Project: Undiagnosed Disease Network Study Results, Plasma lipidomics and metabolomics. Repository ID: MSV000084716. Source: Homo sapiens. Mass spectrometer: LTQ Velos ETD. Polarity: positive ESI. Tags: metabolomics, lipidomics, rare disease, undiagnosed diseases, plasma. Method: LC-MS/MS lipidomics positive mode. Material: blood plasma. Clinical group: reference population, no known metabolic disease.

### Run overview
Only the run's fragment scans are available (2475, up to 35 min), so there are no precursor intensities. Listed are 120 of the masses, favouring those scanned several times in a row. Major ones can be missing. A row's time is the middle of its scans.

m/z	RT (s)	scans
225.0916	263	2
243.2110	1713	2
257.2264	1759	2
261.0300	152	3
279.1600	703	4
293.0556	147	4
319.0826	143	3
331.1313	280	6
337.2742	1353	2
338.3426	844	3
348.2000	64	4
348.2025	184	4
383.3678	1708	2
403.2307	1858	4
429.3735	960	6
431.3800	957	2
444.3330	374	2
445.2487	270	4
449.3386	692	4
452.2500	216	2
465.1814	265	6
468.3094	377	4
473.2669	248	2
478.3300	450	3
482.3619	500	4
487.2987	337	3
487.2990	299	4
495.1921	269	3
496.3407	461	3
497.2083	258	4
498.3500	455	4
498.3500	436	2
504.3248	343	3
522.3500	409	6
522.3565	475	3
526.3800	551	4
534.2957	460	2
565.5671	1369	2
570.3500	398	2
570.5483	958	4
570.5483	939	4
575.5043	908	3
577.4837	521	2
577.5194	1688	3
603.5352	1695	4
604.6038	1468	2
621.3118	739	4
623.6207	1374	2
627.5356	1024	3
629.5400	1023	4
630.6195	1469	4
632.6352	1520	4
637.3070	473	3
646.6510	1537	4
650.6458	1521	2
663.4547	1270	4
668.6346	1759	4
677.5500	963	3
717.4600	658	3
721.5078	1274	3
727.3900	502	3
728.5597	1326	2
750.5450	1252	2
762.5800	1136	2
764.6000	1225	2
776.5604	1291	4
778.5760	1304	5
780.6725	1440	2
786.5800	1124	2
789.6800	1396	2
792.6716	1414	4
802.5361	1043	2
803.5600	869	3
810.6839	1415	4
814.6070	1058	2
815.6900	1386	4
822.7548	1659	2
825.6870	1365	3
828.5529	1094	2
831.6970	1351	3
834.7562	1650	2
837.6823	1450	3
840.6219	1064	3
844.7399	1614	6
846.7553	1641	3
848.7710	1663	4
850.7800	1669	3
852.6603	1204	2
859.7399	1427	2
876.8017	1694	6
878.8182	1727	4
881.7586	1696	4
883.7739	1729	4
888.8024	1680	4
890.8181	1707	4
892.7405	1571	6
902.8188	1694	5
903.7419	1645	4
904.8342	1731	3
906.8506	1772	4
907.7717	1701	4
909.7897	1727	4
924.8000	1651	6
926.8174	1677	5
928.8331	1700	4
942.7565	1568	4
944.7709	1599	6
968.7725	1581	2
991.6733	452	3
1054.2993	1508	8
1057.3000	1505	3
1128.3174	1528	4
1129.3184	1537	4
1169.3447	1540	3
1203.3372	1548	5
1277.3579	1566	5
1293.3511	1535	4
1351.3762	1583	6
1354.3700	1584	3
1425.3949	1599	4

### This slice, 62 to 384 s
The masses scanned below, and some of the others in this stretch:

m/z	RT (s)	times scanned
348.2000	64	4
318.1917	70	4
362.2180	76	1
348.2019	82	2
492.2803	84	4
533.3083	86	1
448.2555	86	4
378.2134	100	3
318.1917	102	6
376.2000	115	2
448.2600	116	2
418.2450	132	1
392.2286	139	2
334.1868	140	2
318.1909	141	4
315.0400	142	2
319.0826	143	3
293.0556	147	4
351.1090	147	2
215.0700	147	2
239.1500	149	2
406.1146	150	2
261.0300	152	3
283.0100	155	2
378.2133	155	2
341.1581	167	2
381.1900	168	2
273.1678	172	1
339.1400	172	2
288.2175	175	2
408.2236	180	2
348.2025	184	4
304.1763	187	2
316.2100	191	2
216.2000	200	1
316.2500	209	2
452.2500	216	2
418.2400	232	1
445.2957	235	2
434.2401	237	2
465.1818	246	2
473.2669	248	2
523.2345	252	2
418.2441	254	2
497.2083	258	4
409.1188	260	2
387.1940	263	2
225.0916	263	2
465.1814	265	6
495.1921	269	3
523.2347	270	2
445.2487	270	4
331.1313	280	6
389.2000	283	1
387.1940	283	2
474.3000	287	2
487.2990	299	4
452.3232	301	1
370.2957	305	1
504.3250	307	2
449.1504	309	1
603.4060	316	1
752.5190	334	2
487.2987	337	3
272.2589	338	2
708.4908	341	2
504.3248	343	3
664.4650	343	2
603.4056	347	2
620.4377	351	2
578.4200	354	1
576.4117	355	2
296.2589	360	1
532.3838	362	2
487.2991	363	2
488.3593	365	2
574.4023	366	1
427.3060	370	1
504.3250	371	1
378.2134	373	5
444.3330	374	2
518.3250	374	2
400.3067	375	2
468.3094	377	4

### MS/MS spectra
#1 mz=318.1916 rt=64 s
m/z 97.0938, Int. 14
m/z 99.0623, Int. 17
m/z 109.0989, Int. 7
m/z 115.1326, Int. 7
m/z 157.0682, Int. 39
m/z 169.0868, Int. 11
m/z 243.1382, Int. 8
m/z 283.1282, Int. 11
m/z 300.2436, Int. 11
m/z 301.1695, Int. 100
Ion formula probably C15H28NO6+. A better scan would help confirm this.

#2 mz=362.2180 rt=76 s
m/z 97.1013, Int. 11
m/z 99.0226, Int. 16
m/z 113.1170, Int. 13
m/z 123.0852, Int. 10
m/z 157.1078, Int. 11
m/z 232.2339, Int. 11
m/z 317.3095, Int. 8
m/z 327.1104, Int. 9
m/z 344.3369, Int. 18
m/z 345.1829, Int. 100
The ion is C17H32NO7+. A better scan would help confirm this. Much of the strong signal is not assigned to this ion.

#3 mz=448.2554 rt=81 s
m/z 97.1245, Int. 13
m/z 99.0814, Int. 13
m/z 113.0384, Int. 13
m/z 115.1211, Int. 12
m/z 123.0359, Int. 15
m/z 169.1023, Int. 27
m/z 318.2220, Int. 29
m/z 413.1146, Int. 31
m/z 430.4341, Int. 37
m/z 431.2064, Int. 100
Fragments with one fitting formula: 169.1023 C13H13+, 113.0384 C9H5+, 99.0814 C6H11O+.

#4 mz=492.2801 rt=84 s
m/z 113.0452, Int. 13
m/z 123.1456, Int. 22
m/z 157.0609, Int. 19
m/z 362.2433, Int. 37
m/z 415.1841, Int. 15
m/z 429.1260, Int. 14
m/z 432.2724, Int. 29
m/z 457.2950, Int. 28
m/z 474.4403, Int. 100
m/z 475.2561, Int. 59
The ion is C23H42NO10+. A better scan would help confirm this.

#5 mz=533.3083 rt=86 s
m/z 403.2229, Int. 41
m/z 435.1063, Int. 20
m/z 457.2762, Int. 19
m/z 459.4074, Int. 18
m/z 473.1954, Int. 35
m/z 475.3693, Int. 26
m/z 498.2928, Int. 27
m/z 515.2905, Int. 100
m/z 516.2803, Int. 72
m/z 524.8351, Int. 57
Ion formula probably C25H45N2O10+. Another ion of the same compound would help confirm this.

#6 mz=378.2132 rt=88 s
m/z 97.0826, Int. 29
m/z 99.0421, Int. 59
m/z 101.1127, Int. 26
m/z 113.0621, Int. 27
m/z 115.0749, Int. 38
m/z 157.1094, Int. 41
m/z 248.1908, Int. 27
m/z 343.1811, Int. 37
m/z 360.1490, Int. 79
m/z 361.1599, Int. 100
Ion formula probably C17H32NO8+. A better scan would help confirm this. Much of the strong signal is not assigned to this ion.

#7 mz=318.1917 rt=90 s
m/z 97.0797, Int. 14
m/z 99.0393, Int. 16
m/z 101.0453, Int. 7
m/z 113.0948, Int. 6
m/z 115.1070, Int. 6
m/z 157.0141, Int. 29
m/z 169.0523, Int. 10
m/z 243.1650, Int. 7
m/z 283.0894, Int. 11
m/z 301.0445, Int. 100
The ion is C15H28NO6+. A better scan would help confirm this. Much of the strong signal is not assigned to this ion.

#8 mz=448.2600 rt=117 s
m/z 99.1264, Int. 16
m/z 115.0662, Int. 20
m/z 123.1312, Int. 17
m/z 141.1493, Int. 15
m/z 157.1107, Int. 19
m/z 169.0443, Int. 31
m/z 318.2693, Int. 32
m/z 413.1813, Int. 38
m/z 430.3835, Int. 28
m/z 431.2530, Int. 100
No annotation.

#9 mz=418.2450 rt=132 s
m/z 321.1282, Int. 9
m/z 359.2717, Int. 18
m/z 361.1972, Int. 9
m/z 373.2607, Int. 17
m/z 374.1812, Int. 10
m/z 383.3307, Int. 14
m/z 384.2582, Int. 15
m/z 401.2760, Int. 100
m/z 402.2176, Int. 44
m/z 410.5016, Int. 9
Ion formula probably C20H36NO8+. A better scan would help confirm this. Much of the strong signal is not assigned to this ion.

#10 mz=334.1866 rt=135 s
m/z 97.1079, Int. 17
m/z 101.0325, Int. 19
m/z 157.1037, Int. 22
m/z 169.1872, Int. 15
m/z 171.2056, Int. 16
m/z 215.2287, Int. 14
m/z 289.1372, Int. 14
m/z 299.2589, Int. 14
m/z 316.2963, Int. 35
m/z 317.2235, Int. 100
The ion is C15H28NO7+. A better scan would help confirm this. Much of the strong signal is not assigned to this ion.

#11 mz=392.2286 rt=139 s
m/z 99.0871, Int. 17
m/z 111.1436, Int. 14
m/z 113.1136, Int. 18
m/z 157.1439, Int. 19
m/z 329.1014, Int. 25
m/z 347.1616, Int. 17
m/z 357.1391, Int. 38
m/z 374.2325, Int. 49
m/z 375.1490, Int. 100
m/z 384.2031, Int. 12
Ion formula probably C18H34NO8+. A better scan would help confirm this. Much of the strong signal is not assigned to this ion.

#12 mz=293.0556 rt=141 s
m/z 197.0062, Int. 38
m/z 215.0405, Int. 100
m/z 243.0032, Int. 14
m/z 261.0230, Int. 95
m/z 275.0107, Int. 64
Reads as inorganic or metal-containing ion. A better scan would help confirm this.

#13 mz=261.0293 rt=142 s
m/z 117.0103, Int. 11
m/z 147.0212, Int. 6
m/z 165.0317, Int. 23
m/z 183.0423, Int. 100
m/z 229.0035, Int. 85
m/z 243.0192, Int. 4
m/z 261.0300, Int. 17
Reads as metal adduct ion.

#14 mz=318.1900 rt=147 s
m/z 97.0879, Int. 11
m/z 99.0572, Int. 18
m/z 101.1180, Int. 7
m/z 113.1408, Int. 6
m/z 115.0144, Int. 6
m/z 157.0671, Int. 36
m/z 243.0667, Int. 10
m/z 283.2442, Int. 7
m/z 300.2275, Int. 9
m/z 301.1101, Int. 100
The ion is C15H28NO6+. A better scan would help confirm this. Much of the strong signal is not assigned to this ion.

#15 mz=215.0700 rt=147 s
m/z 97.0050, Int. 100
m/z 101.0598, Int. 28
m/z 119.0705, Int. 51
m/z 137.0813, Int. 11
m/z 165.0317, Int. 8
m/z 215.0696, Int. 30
Fragments with one fitting formula: 137.0813 C5H13O4+, 119.0705 C5H11O3+.

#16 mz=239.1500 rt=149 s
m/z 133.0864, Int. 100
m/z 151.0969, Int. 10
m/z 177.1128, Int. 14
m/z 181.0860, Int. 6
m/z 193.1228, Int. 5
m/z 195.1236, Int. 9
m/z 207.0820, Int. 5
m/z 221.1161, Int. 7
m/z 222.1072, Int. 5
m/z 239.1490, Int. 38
Likely pentaethylene glycol, OCCOCCOCCOCCOCCO (C10H22O6, [M+H]+). Likely class: Organooxygen compounds.
Ranked candidates for C10H22O6 [M+H]+: pentaethylene glycol, OCCOCCOCCOCCOCCO 89%; none of these 11%

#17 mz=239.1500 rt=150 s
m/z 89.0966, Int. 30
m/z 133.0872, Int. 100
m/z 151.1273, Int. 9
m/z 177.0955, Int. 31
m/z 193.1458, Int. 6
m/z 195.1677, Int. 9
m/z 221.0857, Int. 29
Likely pentaethylene glycol, OCCOCCOCCOCCOCCO (C10H22O6, [M+H]+). Likely class: Organooxygen compounds. A better scan would help confirm this.
Ranked candidates for C10H22O6 [M+H]+: pentaethylene glycol, OCCOCCOCCOCCOCCO 83%; none of these 17%

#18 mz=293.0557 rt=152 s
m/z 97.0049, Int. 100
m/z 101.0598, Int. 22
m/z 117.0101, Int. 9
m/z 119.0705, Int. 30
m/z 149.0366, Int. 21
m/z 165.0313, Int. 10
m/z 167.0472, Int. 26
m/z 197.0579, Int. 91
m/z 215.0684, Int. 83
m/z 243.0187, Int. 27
Reads as inorganic or metal-containing ion. A better scan would help confirm this.

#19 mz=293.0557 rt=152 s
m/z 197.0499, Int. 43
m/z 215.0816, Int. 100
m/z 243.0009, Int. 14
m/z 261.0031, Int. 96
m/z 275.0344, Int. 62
Reads as inorganic or metal-containing ion. A better scan would help confirm this.

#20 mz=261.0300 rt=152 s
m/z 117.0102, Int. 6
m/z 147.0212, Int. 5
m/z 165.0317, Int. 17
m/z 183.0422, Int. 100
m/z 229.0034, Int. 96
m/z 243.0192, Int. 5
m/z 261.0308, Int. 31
Reads as metal adduct ion.

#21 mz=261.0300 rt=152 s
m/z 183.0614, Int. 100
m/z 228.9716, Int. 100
Reads as metal adduct ion. A better scan would help confirm this.

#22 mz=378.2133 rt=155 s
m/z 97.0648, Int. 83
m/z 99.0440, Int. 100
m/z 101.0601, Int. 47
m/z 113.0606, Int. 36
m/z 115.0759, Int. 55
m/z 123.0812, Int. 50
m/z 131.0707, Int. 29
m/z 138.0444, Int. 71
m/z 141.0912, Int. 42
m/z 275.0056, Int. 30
Ion formula probably C17H32NO8+. Another ion of the same compound would help confirm this.

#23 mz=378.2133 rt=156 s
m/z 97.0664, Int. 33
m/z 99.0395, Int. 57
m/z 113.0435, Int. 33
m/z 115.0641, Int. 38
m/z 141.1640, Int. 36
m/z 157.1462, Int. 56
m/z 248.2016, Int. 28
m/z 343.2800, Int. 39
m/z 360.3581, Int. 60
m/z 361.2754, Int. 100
Ion formula probably C17H32NO8+. Another ion of the same compound would help confirm this.

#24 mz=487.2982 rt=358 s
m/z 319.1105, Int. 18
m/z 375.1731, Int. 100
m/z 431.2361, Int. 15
[M+H]+ of C29H43O4P; best candidate, uncertain: CC(C)(C)c1cc2c(c(C(C)(C)C)c1)OP(=O)(O)Oc1c(cc(C(C)(C)C)cc1C(C)(C)C)C2. Likely class: Organic phosphoric acids and derivatives.
Ranked candidates for C29H43O4P [M+H]+: CC(C)(C)c1cc2c(c(C(C)(C)C)c1)OP(=O)(O)Oc1c(cc(C(C)(C)C)cc1C(C)(C)C)C2 54%; CC(C)(C)c1ccc2c(C(C)(C)C)c1Cc1c(C(C)(C)C)ccc(c1C(C)(C)C)OP(=O)(O)O2 4%; COP1(=O)Oc2c(cc(C(C)(C)C)cc2C(C)(C)C)-c2cc(C(C)(C)C)cc(C(C)(C)C)c2O1 4%; CC(C)(C)c1cc2c(c(C(C)(C)C)c1)Cc1c(cc(C(C)(C)C)cc1C(C)(C)C)OP(=O)(O)O2 4%; none of these 34%

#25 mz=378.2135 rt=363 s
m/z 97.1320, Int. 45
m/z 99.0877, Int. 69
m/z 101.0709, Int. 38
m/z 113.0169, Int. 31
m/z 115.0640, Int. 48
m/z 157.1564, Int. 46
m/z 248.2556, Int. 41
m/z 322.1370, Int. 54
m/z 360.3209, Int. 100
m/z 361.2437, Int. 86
Fragments with one fitting formula: 101.0709 C4H9N2O+.

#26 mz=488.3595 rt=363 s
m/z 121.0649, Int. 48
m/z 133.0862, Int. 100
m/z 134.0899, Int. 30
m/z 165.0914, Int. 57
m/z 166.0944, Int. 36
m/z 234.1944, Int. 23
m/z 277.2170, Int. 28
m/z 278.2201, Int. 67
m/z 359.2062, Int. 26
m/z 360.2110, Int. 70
[M+NH4]+ of C26H46O7; best candidate, uncertain: CC(C)(C)CC(C)(C)c1ccc(OCCOCCOCCOCCOCCOCCO)cc1.

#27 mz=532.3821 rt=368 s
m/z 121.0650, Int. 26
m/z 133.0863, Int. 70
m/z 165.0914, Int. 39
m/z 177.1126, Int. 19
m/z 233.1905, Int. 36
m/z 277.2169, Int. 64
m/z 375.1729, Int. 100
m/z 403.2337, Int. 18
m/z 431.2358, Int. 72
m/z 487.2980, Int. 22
The ion is C28H54NO8+. Likely class: Benzene and substituted derivatives.

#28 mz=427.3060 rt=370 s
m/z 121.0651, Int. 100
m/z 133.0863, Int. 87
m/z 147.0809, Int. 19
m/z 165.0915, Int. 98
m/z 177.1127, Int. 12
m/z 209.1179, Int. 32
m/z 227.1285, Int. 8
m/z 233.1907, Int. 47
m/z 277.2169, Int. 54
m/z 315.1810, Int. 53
[M+H]+ of C24H42O6; best candidate, uncertain: CC(C)(C)CC(C)(C)c1ccc(OCCOCCOCCOCCOCCO)cc1. Likely class: Benzene and substituted derivatives.
Ranked candidates for C24H42O6 [M+H]+: CC(C)(C)CC(C)(C)c1ccc(OCCOCCOCCOCCOCCO)cc1 69%; CCCCCC(C)(C)c1ccc(OCCOCCOCCOCCOCCO)cc1 4%; none of these 27%

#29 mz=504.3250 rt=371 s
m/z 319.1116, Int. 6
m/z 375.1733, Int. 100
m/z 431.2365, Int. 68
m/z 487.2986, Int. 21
Ion formula probably C29H47NO4P+.
Ranked candidates for C29H43O4P [M+NH4]+: CC(C)(C)c1cc2c(c(C(C)(C)C)c1)OP(=O)(O)Oc1c(cc(C(C)(C)C)cc1C(C)(C)C)C2 47%; none of these 53%

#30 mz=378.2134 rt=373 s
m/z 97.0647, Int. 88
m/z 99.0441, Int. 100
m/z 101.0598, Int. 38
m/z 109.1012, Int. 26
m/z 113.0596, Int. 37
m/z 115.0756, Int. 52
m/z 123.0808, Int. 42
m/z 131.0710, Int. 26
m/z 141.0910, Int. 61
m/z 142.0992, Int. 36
Tentative formulas, best first: C17H32NO8+ 0.79; C18H36NO3S2+ 0.18. If right, neutral C17H28O8, [M+NH4]+. Fragments with one fitting formula: 131.0710 C6H11O3+, 123.0808 C8H11O+, 115.0756 C6H11O2+, 101.0598 C5H9O2+, 99.0441 C5H7O2+.

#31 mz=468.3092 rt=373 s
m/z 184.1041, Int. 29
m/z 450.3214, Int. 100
Ion formula probably C22H47NO7P+. A better scan would help confirm this. Much of the strong signal is not assigned to this ion.

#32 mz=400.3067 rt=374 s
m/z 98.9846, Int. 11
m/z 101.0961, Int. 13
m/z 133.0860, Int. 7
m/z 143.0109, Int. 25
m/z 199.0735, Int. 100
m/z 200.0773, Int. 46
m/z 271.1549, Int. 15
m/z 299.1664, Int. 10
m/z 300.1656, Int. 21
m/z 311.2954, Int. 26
Ion formula probably C22H42NO5+. A better scan would help confirm this.

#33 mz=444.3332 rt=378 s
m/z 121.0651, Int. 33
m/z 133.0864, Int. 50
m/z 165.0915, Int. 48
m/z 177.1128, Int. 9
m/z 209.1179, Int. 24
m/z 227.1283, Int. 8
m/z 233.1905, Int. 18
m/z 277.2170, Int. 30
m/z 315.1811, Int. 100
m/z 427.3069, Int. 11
Comes out with scan 28, and together they fit one molecule, C24H42O6, as [M+H]+ there and [M+NH4]+ here. Likely CC(C)(C)CC(C)(C)c1ccc(OCCOCCOCCOCCOCCO)cc1 (C24H42O6, [M+NH4]+). Likely class: Benzene and substituted derivatives.
Ranked candidates for C24H42O6 [M+NH4]+: CC(C)(C)CC(C)(C)c1ccc(OCCOCCOCCOCCOCCO)cc1 71%; CCCCCC(C)(C)c1ccc(OCCOCCOCCOCCOCCO)cc1 4%; none of these 25%

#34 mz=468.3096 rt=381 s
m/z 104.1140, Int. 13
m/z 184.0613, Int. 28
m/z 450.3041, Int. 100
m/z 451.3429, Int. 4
The ion is C22H47NO7P+. A better scan would help confirm this.

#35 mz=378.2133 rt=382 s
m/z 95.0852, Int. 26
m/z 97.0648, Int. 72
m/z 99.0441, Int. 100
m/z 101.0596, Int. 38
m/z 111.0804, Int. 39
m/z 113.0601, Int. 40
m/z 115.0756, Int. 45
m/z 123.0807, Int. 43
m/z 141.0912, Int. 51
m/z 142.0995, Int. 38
Ion formula probably C17H32NO8+. This spectrum alone may not be enough to confirm it.

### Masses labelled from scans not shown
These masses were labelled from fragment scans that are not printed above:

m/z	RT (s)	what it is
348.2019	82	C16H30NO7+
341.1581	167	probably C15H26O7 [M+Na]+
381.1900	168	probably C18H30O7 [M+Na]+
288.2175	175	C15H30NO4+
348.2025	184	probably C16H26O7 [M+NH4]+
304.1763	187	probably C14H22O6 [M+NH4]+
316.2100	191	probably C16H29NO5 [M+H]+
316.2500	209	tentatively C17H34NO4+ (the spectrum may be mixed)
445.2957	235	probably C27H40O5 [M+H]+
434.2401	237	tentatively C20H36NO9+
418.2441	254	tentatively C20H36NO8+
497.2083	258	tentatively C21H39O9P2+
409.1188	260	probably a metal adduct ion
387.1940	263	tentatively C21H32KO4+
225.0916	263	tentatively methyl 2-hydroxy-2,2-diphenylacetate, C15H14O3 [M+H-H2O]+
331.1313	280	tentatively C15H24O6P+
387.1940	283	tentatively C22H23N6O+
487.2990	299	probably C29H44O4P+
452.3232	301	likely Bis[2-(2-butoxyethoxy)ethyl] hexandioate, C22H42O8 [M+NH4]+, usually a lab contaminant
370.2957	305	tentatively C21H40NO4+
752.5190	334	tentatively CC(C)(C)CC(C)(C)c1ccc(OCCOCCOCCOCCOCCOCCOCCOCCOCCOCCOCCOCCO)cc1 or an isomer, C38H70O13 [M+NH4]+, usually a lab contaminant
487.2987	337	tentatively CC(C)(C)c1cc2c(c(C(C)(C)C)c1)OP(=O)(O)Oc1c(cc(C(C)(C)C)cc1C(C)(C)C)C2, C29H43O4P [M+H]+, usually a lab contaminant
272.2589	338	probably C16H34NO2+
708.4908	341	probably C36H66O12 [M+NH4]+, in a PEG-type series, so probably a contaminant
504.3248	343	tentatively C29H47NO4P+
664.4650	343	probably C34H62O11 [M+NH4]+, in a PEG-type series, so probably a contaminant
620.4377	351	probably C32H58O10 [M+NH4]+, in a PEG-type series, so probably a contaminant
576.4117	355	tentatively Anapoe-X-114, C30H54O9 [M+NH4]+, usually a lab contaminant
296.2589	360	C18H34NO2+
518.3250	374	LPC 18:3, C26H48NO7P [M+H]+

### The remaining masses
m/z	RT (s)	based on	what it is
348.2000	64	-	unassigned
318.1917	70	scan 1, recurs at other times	tentatively C15H28NO6+ (perhaps background, or a peak's tail)
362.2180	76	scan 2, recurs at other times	probably C17H32NO7+ (the spectrum may be mixed) (perhaps background, or a peak's tail)
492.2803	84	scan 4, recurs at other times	probably C23H42NO10+ (perhaps background, or a peak's tail)
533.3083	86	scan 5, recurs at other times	tentatively C25H45N2O10+ (perhaps background, or a peak's tail)
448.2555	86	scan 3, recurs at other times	unassigned (perhaps background, or a peak's tail)
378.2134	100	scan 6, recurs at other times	tentatively C17H32NO8+ (the spectrum may be mixed) (perhaps background, or a peak's tail)
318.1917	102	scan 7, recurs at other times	probably C15H28NO6+ (the spectrum may be mixed) (perhaps background, or a peak's tail)
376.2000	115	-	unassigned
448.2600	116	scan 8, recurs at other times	unassigned (perhaps background, or a peak's tail)
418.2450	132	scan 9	tentatively C20H36NO8+ (the spectrum may be mixed)
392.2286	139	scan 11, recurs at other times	tentatively C18H34NO8+ (the spectrum may be mixed) (perhaps background, or a peak's tail)
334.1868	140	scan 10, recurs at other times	probably C15H28NO7+ (the spectrum may be mixed) (perhaps background, or a peak's tail)
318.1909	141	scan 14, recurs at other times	probably C15H28NO6+ (the spectrum may be mixed) (perhaps background, or a peak's tail)
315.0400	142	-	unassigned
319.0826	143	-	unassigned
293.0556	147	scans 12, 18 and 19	probably an inorganic or metal-containing ion
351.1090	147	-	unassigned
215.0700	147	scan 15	unassigned
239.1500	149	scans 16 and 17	likely pentaethylene glycol, C10H22O6 [M+H]+, usually a lab contaminant
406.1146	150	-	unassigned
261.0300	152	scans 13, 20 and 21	probably a metal adduct ion
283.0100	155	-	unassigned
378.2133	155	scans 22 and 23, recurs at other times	tentatively C17H32NO8+ (perhaps background, or a peak's tail)
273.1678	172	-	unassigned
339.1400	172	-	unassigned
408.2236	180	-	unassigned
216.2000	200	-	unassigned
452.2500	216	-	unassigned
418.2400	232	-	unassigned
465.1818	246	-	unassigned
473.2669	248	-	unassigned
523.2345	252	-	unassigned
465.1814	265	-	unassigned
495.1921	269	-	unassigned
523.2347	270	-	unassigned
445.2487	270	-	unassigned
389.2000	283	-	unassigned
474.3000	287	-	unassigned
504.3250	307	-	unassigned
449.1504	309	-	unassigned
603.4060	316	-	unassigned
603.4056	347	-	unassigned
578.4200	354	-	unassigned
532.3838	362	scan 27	C28H54NO8+, in a PEG-type series, so probably a contaminant
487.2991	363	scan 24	tentatively CC(C)(C)c1cc2c(c(C(C)(C)C)c1)OP(=O)(O)Oc1c(cc(C(C)(C)C)cc1C(C)(C)C)C2, C29H43O4P [M+H]+, usually a lab contaminant
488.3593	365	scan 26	tentatively CC(C)(C)CC(C)(C)c1ccc(OCCOCCOCCOCCOCCOCCO)cc1, C26H46O7 [M+NH4]+, usually a lab contaminant
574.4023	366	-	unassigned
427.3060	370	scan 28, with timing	probably [M+H]+ of the molecule that gives 444.3330 (likely CC(C)(C)CC(C)(C)c1ccc(OCCOCCOCCOCCOCCO)cc1), usually a lab contaminant
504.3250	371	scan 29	tentatively C29H47NO4P+
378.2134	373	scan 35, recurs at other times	tentatively C17H32NO8+ (perhaps background, or a peak's tail)
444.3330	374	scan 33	likely CC(C)(C)CC(C)(C)c1ccc(OCCOCCOCCOCCOCCO)cc1, C24H42O6 [M+NH4]+, usually a lab contaminant
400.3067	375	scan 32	tentatively C22H42NO5+, in a PEG-type series, so probably a contaminant
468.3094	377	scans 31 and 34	tentatively C22H47NO7P+ (the spectrum may be mixed)

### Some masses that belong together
- At 374 s, 2 masses probably come from one molecule, likely CC(C)(C)CC(C)(C)c1ccc(OCCOCCOCCOCCOCCO)cc1 (C24H42O6), usually a lab contaminant: 444.3330 [M+NH4]+ and 427.3060 [M+H]+.